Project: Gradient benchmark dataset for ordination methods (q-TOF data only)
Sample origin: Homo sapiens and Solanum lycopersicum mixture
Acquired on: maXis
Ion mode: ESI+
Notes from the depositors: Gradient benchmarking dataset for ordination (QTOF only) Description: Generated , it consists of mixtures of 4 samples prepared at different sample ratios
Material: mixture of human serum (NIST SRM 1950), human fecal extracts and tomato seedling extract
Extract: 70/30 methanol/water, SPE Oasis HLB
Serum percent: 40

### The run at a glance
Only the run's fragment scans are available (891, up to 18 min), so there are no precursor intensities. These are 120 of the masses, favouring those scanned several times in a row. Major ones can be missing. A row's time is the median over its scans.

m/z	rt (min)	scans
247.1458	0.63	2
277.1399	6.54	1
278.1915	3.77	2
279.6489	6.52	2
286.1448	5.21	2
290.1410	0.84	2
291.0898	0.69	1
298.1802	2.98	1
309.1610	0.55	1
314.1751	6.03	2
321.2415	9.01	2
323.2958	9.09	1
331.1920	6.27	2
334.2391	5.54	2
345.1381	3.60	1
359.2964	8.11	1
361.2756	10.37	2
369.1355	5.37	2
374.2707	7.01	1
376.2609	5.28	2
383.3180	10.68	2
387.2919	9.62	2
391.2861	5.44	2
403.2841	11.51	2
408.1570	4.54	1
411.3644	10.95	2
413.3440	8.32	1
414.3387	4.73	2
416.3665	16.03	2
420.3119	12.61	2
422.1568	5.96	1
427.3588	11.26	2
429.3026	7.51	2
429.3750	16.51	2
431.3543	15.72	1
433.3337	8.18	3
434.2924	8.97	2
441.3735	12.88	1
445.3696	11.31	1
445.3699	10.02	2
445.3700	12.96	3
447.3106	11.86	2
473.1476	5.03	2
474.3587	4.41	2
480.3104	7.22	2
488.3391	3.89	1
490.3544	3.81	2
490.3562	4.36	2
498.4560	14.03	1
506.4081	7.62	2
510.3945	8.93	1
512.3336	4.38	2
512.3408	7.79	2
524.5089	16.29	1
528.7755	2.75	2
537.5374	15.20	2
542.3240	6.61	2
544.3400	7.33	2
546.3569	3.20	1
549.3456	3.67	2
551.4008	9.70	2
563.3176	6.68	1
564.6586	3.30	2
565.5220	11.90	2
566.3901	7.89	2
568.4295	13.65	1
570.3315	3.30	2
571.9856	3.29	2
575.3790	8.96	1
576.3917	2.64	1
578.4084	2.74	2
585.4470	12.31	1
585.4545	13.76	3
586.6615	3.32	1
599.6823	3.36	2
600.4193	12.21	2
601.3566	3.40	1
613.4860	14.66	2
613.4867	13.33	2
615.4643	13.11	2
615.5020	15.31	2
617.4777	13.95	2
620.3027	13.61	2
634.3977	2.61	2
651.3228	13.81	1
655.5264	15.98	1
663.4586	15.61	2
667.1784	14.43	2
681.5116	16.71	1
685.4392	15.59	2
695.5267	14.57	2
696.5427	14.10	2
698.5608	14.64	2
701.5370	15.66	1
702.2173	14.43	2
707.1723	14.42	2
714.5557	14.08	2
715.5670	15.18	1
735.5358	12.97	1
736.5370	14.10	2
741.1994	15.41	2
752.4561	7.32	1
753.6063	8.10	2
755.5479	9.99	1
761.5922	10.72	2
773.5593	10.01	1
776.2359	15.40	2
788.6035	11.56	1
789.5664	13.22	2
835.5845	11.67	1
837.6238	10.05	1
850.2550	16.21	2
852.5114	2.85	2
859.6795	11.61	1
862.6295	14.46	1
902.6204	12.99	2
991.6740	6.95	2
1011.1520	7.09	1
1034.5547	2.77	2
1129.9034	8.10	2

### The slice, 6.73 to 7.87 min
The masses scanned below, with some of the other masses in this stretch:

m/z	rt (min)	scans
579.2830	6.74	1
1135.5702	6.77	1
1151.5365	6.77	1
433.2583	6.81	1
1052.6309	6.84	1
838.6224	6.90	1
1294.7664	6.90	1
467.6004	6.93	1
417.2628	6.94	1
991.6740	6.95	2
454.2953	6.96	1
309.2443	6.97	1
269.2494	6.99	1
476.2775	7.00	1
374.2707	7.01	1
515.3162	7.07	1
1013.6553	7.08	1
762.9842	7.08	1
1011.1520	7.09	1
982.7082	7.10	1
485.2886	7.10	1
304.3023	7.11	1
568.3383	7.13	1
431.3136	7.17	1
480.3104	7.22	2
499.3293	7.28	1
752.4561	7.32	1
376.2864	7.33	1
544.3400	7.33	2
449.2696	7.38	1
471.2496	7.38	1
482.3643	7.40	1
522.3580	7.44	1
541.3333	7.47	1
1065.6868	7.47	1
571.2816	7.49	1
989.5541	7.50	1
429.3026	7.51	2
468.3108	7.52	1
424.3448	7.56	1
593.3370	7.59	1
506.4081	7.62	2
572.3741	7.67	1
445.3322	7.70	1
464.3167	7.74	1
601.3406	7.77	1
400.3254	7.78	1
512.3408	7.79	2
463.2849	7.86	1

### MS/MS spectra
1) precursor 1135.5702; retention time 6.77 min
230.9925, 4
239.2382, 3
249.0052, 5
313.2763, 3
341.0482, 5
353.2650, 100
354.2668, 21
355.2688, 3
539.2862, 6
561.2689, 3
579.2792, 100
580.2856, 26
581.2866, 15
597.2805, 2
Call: Ion formula probably C50H96NaO22S2+. Some main peaks are unassigned, so the spectrum may be mixed.

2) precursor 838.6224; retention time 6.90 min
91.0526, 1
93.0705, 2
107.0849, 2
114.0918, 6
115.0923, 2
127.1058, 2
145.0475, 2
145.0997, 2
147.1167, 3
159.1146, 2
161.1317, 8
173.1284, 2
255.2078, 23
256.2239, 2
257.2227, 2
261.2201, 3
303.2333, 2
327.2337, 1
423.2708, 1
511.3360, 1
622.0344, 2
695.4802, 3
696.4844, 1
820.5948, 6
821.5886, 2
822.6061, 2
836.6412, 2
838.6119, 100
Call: Low-mass fragments fit 161.1317 C12H17+, 147.1167 C11H15+, 107.0849 C8H11+.

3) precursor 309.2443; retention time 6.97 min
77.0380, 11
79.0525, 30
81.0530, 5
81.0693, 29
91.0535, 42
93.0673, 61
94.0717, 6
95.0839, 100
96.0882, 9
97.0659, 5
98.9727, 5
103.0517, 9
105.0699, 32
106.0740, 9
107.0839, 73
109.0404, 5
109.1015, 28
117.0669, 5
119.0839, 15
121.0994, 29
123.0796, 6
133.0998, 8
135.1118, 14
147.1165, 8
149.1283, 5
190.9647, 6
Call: Composition C19H33O3+; not identified further. A better scan would help confirm this. Some main peaks are unassigned, so the spectrum may be mixed.

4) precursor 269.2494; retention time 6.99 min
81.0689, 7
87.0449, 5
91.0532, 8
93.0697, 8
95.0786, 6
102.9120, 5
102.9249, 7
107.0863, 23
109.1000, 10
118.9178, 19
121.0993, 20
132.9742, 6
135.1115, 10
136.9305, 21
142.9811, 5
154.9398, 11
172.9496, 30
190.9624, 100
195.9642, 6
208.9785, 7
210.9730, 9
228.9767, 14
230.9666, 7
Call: Composition C17H33O2+; not identified further. A better scan would help confirm this. Some main peaks are unassigned, so the spectrum may be mixed.

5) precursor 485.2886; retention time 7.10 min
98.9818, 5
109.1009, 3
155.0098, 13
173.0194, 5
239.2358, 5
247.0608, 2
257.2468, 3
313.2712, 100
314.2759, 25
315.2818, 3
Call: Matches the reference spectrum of LPG 16:0: C22H45O9P, ion [M+H]+. Branching and the place of the chain on the backbone are not determined. Compound class: lysophosphatidylglycerol.
Assigned peaks:
313.2712 C19H37O3+
257.2468 C16H33O2+
239.2358 C16H31O+
173.0194 C3H10O6P+
155.0098 C3H8O5P+
109.1009 C8H13+

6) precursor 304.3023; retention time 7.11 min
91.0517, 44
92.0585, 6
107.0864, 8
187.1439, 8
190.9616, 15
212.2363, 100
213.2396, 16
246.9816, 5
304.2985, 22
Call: [M]+ of C21H38N; a weak lead is Benzododecinium, CCCCCCCCCCCC[N+](C)(C)Cc1ccccc1 or something close to it. A better scan would help confirm this. (p = 0.54).
Assigned peaks:
304.2985 precursor
212.2363 C14H30N+

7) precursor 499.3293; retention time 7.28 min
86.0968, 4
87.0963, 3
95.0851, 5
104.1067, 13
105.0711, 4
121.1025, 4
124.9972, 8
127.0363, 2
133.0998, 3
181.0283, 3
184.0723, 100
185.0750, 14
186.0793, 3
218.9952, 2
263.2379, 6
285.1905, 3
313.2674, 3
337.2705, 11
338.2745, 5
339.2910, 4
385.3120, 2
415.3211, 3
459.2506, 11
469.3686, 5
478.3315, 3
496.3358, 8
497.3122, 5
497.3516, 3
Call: Low-mass fragments fit 104.1067 C5H14NO+, 95.0851 C7H11+.

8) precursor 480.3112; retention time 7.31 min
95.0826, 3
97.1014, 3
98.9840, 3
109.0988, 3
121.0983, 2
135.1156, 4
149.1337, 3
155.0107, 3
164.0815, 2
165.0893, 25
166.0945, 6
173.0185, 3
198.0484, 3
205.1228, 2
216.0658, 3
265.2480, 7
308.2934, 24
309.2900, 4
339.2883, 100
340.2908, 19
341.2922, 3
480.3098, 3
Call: Level 3: LPE 18:1 | C23H46NO7P | [M+H]+. The chain is known only by its carbons and double bonds.
Assigned peaks:
480.3098 precursor
339.2883 C21H39O3+
308.2934 C20H38NO+
135.1156 C10H15+

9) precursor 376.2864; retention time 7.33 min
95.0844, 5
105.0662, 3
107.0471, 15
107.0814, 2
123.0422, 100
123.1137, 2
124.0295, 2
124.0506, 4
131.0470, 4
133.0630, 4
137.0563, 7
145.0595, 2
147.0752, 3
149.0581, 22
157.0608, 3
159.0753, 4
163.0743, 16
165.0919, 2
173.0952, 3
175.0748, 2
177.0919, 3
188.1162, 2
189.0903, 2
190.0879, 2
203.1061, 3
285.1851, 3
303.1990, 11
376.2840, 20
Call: Ion formula probably C23H38NO3+. A better scan would help confirm this. Some main peaks are unassigned, so the spectrum may be mixed.

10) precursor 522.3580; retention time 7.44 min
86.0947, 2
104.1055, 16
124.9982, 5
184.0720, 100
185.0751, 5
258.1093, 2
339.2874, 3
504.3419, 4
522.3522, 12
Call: [M+H]+ of LPC 18:1, C26H52NO7P (rule-based lipid annotation).
Assigned peaks:
522.3522 precursor
184.0720 C5H15NO4P+

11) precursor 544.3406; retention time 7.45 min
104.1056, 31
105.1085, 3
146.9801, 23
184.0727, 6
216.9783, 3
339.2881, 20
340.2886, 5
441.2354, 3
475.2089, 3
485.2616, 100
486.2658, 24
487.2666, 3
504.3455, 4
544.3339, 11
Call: Ion C26H52NNaO7P+, likely [M+Na]+ of C26H52NO7P; structure open. (p = 0.99).
Assigned peaks:
544.3339 precursor
485.2616 C23H43NaO7P+
339.2881 C21H39O3+
104.1056 C5H14NO+

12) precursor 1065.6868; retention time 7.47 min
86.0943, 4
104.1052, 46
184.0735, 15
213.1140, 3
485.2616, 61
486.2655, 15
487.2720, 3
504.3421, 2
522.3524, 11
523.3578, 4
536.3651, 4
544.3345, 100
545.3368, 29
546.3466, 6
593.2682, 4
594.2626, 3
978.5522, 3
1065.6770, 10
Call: Comes out with scan 10, and together they fit one molecule, C26H52NO7P, as [M+H]+ there and [2M+Na]+ here. The ion is then C52H104N2NaO14P2+.

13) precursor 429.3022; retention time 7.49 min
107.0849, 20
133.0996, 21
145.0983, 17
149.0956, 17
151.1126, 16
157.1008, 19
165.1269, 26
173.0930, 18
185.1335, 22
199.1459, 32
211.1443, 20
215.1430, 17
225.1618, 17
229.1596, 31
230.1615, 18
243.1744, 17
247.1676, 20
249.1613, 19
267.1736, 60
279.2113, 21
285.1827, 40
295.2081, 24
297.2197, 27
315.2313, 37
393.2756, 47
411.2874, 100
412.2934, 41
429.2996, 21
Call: Composition C27H41O4+; not identified further. (p = 0.99).
Assigned peaks:
429.2996 precursor
411.2874 C27H39O3+
393.2756 C27H37O2+
315.2313 C21H31O2+
297.2197 C21H29O+
285.1827 C19H25O2+
267.1736 C19H23O+
247.1676 C16H23O2+
243.1744 C17H23O+
225.1618 C17H21+
215.1430 C15H19O+
165.1269 C11H17O+
157.1008 C12H13+
149.0956 C10H13O+
107.0849 C8H11+

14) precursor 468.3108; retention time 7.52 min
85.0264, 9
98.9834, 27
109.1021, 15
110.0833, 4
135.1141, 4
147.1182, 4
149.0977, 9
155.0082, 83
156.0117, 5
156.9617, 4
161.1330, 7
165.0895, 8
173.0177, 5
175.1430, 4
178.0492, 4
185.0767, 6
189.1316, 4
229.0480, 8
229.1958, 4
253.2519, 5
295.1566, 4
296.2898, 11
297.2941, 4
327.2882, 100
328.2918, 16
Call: lysophosphatidylethanolamine; LPE 17:0; C22H46NO7P; [M+H]+. Branching and the place of the chain on the backbone are not determined.
Assigned peaks:
327.2882 C20H39O3+
253.2519 C17H33O+
165.0895 C10H13O2+
98.9834 H4O4P+

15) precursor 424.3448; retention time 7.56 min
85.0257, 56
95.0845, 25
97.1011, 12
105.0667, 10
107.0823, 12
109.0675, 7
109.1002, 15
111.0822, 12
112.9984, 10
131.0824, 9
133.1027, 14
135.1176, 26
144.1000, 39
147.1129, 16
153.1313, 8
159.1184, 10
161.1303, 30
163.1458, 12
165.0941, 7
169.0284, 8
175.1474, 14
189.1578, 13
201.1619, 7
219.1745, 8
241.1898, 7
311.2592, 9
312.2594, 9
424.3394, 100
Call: Composition C25H46NO4+; not identified further. Some main peaks are unassigned, so the spectrum may be mixed.

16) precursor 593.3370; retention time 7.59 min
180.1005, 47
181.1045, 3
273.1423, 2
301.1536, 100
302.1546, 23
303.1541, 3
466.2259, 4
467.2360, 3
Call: Ion C33H45N4O6+, likely [M+H]+ of C33H44N4O6; structure open. (p = 0.99). Likely class: Tetrapyrroles and derivatives.
Assigned peaks:
301.1536 C17H21N2O3+
180.1005 C10H14NO2+

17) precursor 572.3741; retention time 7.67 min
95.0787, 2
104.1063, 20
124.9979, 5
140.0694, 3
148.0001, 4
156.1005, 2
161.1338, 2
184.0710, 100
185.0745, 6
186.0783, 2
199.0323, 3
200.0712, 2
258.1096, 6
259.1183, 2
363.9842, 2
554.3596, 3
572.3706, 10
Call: [M+H]+ of LPC 22:4, C30H54NO7P (rule-based lipid annotation).
Assigned peaks:
572.3706 precursor
258.1096 C8H21NO6P+
104.1063 C5H14NO+

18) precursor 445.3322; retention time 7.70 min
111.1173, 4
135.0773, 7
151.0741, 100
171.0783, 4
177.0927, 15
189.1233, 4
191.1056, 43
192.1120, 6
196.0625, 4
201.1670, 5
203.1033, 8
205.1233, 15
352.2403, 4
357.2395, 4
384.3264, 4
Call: Ion formula probably C28H45O4+. A better scan would help confirm this. (p = 0.73).
Assigned peaks:
357.2395 C23H33O3+
191.1056 C12H15O2+
151.0741 C9H11O2+

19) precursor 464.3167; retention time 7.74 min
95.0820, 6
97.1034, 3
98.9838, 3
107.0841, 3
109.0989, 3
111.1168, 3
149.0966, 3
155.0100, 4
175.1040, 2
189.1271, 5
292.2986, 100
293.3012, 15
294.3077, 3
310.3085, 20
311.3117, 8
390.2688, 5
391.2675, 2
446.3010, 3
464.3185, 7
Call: Ion C23H47NO6P+, likely [M+H]+ of C23H46NO6P; structure open. (p = 0.98). Likely class: Glycerophospholipids.
Assigned peaks:
310.3085 C20H40NO+
292.2986 C20H38N+
189.1271 C13H17O+
155.0100 C3H8O5P+
Structure candidates for C23H46NO6P [M+H]+, most likely first:
CCCCCC=CCC=CCCCCCCCCNCCOP(=O)(O)OCC(O)CO (in silico) (0.14)
not listed (0.86)

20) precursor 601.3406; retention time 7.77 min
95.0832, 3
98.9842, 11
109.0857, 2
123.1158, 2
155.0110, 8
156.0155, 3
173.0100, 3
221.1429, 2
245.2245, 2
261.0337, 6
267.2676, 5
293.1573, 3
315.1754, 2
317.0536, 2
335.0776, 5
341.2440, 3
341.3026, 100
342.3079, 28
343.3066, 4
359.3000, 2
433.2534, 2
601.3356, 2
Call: A weak lead: LPI 18:0, C27H53O12P, [M+H]+. A better scan would help confirm this. (p = 0.70).
Assigned peaks:
601.3356 precursor
341.3026 C21H41O3+
267.2676 C18H35O+
98.9842 H4O4P+

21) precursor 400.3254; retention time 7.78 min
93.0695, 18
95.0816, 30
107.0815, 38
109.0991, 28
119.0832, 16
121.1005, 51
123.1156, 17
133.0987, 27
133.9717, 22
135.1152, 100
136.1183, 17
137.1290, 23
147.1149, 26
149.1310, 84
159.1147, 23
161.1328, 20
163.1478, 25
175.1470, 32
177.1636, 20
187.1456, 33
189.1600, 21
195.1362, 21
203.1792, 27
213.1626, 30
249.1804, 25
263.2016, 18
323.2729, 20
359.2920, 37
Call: Ion formula probably C26H42NO2+. A better scan would help confirm this.

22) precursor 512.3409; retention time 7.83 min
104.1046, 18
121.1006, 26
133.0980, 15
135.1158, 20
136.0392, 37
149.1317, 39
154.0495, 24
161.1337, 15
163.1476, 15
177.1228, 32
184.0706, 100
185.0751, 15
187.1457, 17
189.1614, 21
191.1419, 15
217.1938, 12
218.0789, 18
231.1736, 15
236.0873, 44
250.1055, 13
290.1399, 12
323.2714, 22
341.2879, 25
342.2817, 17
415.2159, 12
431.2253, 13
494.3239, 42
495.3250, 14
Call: Neutral losses: H2O to 494.3239. Low-mass fragments fit 163.1476 C12H19+, 154.0495 C7H8NO3+, 149.1317 C11H17+, 135.1158 C10H15+, 121.1006 C9H13+.

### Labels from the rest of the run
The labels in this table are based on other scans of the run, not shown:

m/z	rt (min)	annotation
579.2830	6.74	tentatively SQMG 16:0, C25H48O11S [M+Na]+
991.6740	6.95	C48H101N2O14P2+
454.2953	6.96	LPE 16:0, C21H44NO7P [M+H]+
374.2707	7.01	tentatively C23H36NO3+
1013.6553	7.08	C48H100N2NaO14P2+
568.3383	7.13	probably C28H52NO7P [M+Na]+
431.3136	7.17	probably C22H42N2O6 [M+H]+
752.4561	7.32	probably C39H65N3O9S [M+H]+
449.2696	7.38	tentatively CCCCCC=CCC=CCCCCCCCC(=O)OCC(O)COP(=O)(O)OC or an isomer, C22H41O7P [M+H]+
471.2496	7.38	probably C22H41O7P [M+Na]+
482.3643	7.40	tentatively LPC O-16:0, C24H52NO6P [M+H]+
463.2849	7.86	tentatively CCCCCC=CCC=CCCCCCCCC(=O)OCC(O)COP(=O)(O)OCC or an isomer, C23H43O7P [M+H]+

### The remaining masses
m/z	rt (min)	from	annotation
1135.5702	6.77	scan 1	tentatively C50H96NaO22S2+ (the spectrum may be mixed)
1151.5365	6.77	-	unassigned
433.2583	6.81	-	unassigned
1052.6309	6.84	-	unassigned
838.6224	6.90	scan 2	unassigned
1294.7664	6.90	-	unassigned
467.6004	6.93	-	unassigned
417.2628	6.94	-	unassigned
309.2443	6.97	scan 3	probably C19H33O3+ (the spectrum may be mixed)
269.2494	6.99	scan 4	probably C17H33O2+ (the spectrum may be mixed)
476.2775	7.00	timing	probably [M+Na]+ of the molecule that gives 454.2953 (LPE 16:0)
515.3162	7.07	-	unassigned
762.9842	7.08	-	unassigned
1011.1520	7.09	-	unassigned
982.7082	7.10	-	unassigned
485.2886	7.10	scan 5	putatively LPG 16:0, C22H45O9P [M+H]+
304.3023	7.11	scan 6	tentatively Benzododecinium or an isomer, C21H38N [M]+, usually a lab contaminant
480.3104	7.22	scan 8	LPE 18:1, C23H46NO7P [M+H]+
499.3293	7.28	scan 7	unassigned
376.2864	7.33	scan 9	tentatively C23H38NO3+ (the spectrum may be mixed)
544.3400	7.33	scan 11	probably C26H52NO7P [M+Na]+
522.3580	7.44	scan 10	LPC 18:1, C26H52NO7P [M+H]+
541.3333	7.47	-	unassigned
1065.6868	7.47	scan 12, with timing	probably [2M+Na]+ of the molecule that gives 522.3580 (LPC 18:1)
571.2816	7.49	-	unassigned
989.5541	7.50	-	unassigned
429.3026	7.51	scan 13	C27H41O4+
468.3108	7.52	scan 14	LPE 17:0, C22H46NO7P [M+H]+
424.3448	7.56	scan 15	probably C25H46NO4+ (the spectrum may be mixed)
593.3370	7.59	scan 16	probably C33H44N4O6 [M+H]+
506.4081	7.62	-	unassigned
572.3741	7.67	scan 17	LPC 22:4, C30H54NO7P [M+H]+
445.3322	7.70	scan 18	tentatively C28H45O4+
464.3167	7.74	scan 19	probably C23H46NO6P [M+H]+
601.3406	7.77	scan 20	tentatively LPI 18:0, C27H53O12P [M+H]+
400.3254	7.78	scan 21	tentatively C26H42NO2+
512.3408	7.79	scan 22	unassigned

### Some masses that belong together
- At 6.96 min, 2 masses probably come from one molecule, LPE 16:0 (C21H44NO7P): 454.2953 [M+H]+ and 476.2775 [M+Na]+.
- At 7.44 min, 2 masses probably come from one molecule, LPC 18:1 (C26H52NO7P): 522.3580 [M+H]+ and 1065.6868 [2M+Na]+.